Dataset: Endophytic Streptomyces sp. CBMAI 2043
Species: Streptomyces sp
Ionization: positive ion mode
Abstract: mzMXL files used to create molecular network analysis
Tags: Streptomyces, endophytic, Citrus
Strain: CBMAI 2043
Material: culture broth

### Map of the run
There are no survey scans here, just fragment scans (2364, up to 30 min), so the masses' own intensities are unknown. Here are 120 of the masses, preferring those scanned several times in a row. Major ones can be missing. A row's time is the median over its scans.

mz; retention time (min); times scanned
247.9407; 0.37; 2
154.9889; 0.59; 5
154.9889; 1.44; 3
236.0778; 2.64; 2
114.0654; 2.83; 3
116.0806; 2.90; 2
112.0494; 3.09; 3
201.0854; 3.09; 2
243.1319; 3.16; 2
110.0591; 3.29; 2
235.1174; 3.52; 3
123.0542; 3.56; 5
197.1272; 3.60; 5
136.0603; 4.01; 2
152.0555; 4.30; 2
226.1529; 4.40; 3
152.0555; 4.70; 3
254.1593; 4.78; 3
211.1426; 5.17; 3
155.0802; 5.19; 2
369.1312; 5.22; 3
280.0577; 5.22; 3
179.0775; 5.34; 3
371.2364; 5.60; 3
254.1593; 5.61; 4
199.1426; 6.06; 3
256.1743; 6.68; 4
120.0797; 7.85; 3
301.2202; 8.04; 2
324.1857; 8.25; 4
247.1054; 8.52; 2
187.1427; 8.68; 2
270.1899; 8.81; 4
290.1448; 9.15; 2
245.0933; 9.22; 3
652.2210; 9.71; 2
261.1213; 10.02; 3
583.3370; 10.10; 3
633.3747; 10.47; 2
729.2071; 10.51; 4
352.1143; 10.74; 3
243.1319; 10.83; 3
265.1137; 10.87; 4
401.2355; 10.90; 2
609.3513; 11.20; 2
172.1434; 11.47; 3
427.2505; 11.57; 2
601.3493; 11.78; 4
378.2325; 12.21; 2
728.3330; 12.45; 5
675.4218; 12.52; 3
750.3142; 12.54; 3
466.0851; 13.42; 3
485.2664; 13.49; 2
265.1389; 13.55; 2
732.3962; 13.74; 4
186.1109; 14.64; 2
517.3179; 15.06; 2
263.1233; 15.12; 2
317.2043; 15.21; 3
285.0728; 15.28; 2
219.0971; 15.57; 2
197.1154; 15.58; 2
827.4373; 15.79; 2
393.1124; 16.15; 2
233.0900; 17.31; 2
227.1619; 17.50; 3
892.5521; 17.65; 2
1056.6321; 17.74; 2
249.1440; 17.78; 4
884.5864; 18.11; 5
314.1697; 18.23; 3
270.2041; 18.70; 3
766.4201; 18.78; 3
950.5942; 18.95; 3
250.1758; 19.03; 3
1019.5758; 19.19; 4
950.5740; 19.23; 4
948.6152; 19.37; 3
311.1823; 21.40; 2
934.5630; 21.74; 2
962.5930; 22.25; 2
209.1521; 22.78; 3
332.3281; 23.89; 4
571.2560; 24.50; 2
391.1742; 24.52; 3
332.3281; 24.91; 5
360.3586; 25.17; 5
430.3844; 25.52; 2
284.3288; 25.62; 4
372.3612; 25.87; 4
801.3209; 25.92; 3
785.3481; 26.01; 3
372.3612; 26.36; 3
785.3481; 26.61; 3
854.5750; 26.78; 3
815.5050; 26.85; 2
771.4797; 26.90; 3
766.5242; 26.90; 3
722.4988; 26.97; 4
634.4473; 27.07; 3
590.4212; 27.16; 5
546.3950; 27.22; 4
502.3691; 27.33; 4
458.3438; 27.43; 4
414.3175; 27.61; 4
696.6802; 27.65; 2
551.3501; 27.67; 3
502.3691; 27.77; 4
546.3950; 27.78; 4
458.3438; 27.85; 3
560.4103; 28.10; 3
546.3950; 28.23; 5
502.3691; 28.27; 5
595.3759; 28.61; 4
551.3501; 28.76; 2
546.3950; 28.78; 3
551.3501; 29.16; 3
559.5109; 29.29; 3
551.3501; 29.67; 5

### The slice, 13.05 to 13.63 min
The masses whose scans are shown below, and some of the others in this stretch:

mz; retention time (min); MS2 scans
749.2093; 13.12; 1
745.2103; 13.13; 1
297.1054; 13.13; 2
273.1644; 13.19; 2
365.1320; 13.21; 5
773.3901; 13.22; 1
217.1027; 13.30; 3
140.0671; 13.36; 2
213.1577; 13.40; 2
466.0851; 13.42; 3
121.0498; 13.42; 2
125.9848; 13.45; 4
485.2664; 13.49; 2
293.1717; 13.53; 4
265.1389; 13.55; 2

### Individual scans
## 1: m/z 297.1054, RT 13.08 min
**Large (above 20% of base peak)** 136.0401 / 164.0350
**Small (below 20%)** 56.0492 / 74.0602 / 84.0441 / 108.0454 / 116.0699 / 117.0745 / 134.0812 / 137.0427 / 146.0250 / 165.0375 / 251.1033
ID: C13H16N2O6, [M+H]+: methyl 2-[(3-formamido-2-hydroxybenzoyl)amino]-3-hydroxybutanoate or an isomer (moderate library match). c1cc(NC=O)c(O)c(C(=O)NC(C(=O)OC)C(C)O)c1.
Peak assignments: 251.1033: C12H15N2O4+ (CH2O2 lost); 164.0350: C8H6NO3+; 136.0401: C7H6NO2+; 134.0812: C5H12NO3+; 116.0699: C5H10NO2+; 108.0454: C6H6NO+; 74.0602: C3H8NO+

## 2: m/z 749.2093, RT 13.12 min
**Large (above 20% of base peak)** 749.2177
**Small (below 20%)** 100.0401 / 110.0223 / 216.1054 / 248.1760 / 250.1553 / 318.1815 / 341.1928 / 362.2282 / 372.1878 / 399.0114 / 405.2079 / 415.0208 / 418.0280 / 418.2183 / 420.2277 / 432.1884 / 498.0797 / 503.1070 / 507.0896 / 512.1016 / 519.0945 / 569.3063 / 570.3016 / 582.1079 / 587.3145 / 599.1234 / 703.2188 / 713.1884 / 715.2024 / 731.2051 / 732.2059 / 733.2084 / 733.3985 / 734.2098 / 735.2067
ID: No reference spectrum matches. Formula: undetermined. Precursor loses H2O to 731.2051. Low-mass fragments fit 100.0401 C4H6NO2+.

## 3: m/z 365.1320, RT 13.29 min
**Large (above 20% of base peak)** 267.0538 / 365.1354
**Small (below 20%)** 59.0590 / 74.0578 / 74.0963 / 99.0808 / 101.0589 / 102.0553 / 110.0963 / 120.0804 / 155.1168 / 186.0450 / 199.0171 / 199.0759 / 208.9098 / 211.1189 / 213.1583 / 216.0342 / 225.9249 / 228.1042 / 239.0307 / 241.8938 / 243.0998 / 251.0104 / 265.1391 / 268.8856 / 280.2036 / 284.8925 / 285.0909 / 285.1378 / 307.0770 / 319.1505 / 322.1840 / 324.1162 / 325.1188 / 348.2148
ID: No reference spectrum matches. Formula: undetermined. Low-mass fragments fit 120.0804 C8H10N+, 110.0963 C7H12N+, 102.0553 C4H8NO2+, 99.0808 C6H11O+, 74.0963 C4H12N+. Commonly read as 120.0804 (phenylalanine immonium), though other structures fit.

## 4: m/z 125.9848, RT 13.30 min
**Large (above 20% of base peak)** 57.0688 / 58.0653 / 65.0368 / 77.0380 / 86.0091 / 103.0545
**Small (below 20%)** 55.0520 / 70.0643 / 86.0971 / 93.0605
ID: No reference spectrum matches. Formula: undetermined.

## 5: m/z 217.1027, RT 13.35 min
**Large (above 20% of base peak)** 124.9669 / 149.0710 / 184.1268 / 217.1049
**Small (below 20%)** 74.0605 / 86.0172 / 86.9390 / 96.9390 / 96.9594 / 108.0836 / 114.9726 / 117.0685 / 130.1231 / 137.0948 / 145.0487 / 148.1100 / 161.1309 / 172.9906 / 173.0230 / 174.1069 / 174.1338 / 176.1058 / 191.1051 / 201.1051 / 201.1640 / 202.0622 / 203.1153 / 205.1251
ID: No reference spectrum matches. Formula: undetermined. Low-mass fragments fit 130.1231 C7H16NO+, 74.0605 C3H8NO+.

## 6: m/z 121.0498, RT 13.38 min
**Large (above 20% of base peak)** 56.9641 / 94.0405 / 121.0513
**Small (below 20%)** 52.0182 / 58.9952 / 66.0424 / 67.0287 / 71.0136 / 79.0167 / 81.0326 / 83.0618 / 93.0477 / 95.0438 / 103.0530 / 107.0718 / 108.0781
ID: Tentatively Purine, c1ncc2nc[nH]c2n1 (C5H4N4, [M+H]+).
Peak assignments: 121.0513: precursor; 94.0405: C4H4N3+ (HCN lost); 67.0287: C3H3N2+ (C2H2N2 lost); 52.0182: C3H2N+ (C2H3N3 lost)
Chance of each structure for C5H4N4 [M+H]+: Purine, c1ncc2nc[nH]c2n1: 0.70; 2,4,7,8-tetrazabicyclo[4.2.1]nona-1(8),2,4,6(9)-tetraene, C1=NC=Nc2cc1[nH]n2: 0.03; something else: 0.27

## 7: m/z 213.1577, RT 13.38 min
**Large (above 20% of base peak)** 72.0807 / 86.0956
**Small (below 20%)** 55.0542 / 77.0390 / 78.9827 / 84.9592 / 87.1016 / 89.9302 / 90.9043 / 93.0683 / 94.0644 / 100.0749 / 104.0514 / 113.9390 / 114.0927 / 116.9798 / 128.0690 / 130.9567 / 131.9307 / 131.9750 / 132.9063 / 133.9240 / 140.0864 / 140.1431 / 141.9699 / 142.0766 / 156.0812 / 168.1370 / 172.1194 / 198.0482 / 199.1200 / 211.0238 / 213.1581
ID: Composition C11H21N2O2+; not identified further. Likely class: Carboxylic acids and derivatives.
Peak assignments: 213.1581: precursor; 140.1431: C9H18N+ (C2H3NO2 lost); 100.0749: C5H10NO+; 86.0956: C5H12N+; 77.0390: C6H5+; 72.0807: C4H10N+; 55.0542: C4H7+

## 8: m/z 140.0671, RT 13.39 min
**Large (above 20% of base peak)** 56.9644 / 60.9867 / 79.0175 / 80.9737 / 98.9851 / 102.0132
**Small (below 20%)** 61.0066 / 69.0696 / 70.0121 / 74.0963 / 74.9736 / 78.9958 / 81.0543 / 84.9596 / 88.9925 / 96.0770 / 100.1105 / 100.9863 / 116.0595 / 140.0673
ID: Composition C5H11NNaO2+; not identified further. Another ion of the same compound would help confirm this. Some main peaks are unassigned, so the spectrum may be mixed.

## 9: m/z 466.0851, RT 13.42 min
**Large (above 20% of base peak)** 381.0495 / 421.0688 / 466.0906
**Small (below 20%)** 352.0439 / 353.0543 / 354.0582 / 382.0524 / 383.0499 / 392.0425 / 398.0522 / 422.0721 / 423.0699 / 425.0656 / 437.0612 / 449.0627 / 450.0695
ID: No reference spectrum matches. Candidate ion formulas, none certain: C23H20N3O4S2+, score 0.10. Precursor loses CH3NO to 421.0688.

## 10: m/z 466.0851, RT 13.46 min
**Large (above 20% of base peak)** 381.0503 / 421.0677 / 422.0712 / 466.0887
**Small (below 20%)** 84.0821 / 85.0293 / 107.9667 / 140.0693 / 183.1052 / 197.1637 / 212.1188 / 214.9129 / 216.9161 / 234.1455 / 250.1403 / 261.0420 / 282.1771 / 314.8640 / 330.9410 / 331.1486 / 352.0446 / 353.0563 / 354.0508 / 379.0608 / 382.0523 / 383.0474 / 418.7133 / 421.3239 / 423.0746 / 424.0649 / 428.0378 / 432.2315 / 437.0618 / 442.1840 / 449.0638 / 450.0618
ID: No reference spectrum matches. Formula: undetermined. Precursor loses NH3 to 449.0638, CH3NO to 421.0677.

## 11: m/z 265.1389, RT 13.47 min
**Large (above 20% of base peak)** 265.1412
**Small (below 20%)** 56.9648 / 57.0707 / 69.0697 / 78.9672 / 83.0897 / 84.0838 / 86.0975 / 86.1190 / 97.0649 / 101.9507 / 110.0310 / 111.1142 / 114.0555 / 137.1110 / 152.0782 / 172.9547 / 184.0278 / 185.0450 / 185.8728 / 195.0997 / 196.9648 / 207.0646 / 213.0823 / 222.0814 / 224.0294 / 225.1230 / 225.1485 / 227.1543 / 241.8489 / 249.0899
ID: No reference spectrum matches. Formula: undetermined. Low-mass fragments fit 114.0555 C5H8NO2+, 97.0649 C6H9O+, 69.0697 C5H9+, 57.0707 C4H9+.

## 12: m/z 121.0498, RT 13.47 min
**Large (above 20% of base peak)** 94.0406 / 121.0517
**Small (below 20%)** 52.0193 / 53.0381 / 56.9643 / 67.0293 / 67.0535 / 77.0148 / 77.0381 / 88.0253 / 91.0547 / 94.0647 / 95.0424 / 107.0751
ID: Tentatively Purine, c1ncc2nc[nH]c2n1 (C5H4N4, [M+H]+).
Peak assignments: 121.0517: precursor; 94.0406: C4H4N3+ (HCN lost); 67.0293: C3H3N2+ (C2H2N2 lost)
Chance of each structure for C5H4N4 [M+H]+: Purine, c1ncc2nc[nH]c2n1: 0.69; 2,4,7,8-tetrazabicyclo[4.2.1]nona-1(8),2,4,6(9)-tetraene, C1=NC=Nc2cc1[nH]n2: 0.03; something else: 0.28

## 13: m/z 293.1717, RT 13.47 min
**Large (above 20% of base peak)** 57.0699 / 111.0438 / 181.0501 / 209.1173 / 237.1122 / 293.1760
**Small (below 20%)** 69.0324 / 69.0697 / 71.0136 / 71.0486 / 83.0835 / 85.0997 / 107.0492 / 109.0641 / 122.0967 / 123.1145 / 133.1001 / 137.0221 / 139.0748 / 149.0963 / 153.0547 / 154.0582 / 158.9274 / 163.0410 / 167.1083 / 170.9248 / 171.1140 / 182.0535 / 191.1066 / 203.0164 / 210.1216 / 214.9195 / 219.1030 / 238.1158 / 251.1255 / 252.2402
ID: Tentative composition C17H25O4+. A better scan would help confirm this.
Peak assignments: 293.1760: precursor; 237.1122: C13H17O4+ (C4H8 lost); 219.1030: C13H15O3+ (C4H10O lost); 209.1173: C12H17O3+ (C5H8O lost); 191.1066: C12H15O2+; 181.0501: C9H9O4+; 153.0547: C8H9O3+; 149.0963: C10H13O+; 139.0748: C8H11O2+; 111.0438: C6H7O2+; 109.0641: C7H9O+; 107.0492: C7H7O+; 71.0486: C4H7O+; 71.0136: C3H3O2+; 69.0697: C5H9+; 57.0699: C4H9+

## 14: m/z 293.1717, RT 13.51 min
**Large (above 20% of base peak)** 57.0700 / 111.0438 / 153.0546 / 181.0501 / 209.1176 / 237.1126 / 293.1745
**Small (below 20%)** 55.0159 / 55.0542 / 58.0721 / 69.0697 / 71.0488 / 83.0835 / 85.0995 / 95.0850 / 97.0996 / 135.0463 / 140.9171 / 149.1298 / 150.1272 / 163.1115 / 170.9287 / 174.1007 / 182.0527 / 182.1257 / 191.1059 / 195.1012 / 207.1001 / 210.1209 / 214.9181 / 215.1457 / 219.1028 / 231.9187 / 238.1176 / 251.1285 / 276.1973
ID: Tentative composition C17H25O4+. A better scan would help confirm this.
Peak assignments: 293.1745: precursor; 251.1285: C14H19O4+ (C3H6 lost); 237.1126: C13H17O4+ (C4H8 lost); 219.1028: C13H15O3+ (C4H10O lost); 209.1176: C12H17O3+ (C5H8O lost); 195.1012: C11H15O3+ (C6H10O lost); 181.0501: C9H9O4+; 163.1115: C11H15O+; 153.0546: C8H9O3+; 111.0438: C6H7O2+; 95.0850: C7H11+; 71.0488: C4H7O+; 69.0697: C5H9+; 57.0700: C4H9+; 55.0542: C4H7+

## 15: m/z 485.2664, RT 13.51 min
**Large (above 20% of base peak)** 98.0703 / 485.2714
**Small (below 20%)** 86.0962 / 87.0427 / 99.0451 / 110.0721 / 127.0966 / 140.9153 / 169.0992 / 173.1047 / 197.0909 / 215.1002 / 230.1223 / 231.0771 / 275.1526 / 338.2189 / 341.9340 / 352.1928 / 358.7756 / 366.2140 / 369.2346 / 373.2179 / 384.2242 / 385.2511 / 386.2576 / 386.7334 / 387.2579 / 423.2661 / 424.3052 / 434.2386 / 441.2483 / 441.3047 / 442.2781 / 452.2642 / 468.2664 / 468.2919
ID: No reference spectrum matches. Formula: undetermined. Low-mass fragments fit 86.0962 C5H12N+. Commonly read as 86.0962 (leucine or isoleucine immonium), though other structures fit.

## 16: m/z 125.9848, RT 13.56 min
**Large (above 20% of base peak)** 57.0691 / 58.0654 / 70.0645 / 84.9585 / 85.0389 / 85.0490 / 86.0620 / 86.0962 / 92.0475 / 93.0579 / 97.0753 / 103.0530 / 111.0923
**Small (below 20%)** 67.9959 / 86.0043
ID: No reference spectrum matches. Formula: undetermined.

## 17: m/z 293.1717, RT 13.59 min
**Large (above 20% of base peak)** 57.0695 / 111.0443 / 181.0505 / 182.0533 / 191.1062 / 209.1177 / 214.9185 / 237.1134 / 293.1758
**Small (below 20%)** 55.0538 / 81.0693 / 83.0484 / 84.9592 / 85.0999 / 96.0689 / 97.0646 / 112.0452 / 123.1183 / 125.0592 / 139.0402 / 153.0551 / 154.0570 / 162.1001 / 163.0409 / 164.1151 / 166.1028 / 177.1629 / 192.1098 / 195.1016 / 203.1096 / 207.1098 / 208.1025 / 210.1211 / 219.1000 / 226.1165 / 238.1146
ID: Tentative composition C17H25O4+. A better scan would help confirm this.
Peak assignments: 293.1758: precursor; 237.1134: C13H17O4+ (C4H8 lost); 209.1177: C12H17O3+ (C5H8O lost); 195.1016: C11H15O3+ (C6H10O lost); 191.1062: C12H15O2+; 181.0505: C9H9O4+; 153.0551: C8H9O3+; 125.0592: C7H9O2+; 111.0443: C6H7O2+; 97.0646: C6H9O+; 83.0484: C5H7O+; 81.0693: C6H9+; 57.0695: C4H9+; 55.0538: C4H7+

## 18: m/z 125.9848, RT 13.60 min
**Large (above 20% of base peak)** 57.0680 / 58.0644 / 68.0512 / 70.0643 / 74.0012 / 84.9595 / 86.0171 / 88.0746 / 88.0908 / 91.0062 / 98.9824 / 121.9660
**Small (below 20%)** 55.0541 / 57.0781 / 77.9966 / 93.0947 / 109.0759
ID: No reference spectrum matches. Formula: undetermined.

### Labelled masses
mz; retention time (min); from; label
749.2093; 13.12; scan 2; no label
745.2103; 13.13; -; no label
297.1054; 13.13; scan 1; tentatively methyl 2-[(3-formamido-2-hydroxybenzoyl)amino]-3-hydroxybutanoate or an isomer, C13H16N2O6 [M+H]+
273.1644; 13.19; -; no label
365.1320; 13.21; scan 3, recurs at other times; no label (perhaps background, or a peak's tail)
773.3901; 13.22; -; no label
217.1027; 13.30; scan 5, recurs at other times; no label (perhaps background, or a peak's tail)
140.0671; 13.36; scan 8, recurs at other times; probably C5H11NNaO2+ (the spectrum may be mixed) (perhaps background, or a peak's tail)
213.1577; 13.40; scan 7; C11H21N2O2+
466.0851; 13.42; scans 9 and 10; no label
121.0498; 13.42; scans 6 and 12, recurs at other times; tentatively Purine, C5H4N4 [M+H]+ (perhaps background, or a peak's tail)
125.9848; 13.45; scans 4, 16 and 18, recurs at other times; no label (perhaps background, or a peak's tail)
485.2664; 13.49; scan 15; no label
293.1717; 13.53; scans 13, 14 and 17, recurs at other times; tentatively C17H25O4+ (perhaps background, or a peak's tail)
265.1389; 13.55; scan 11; no label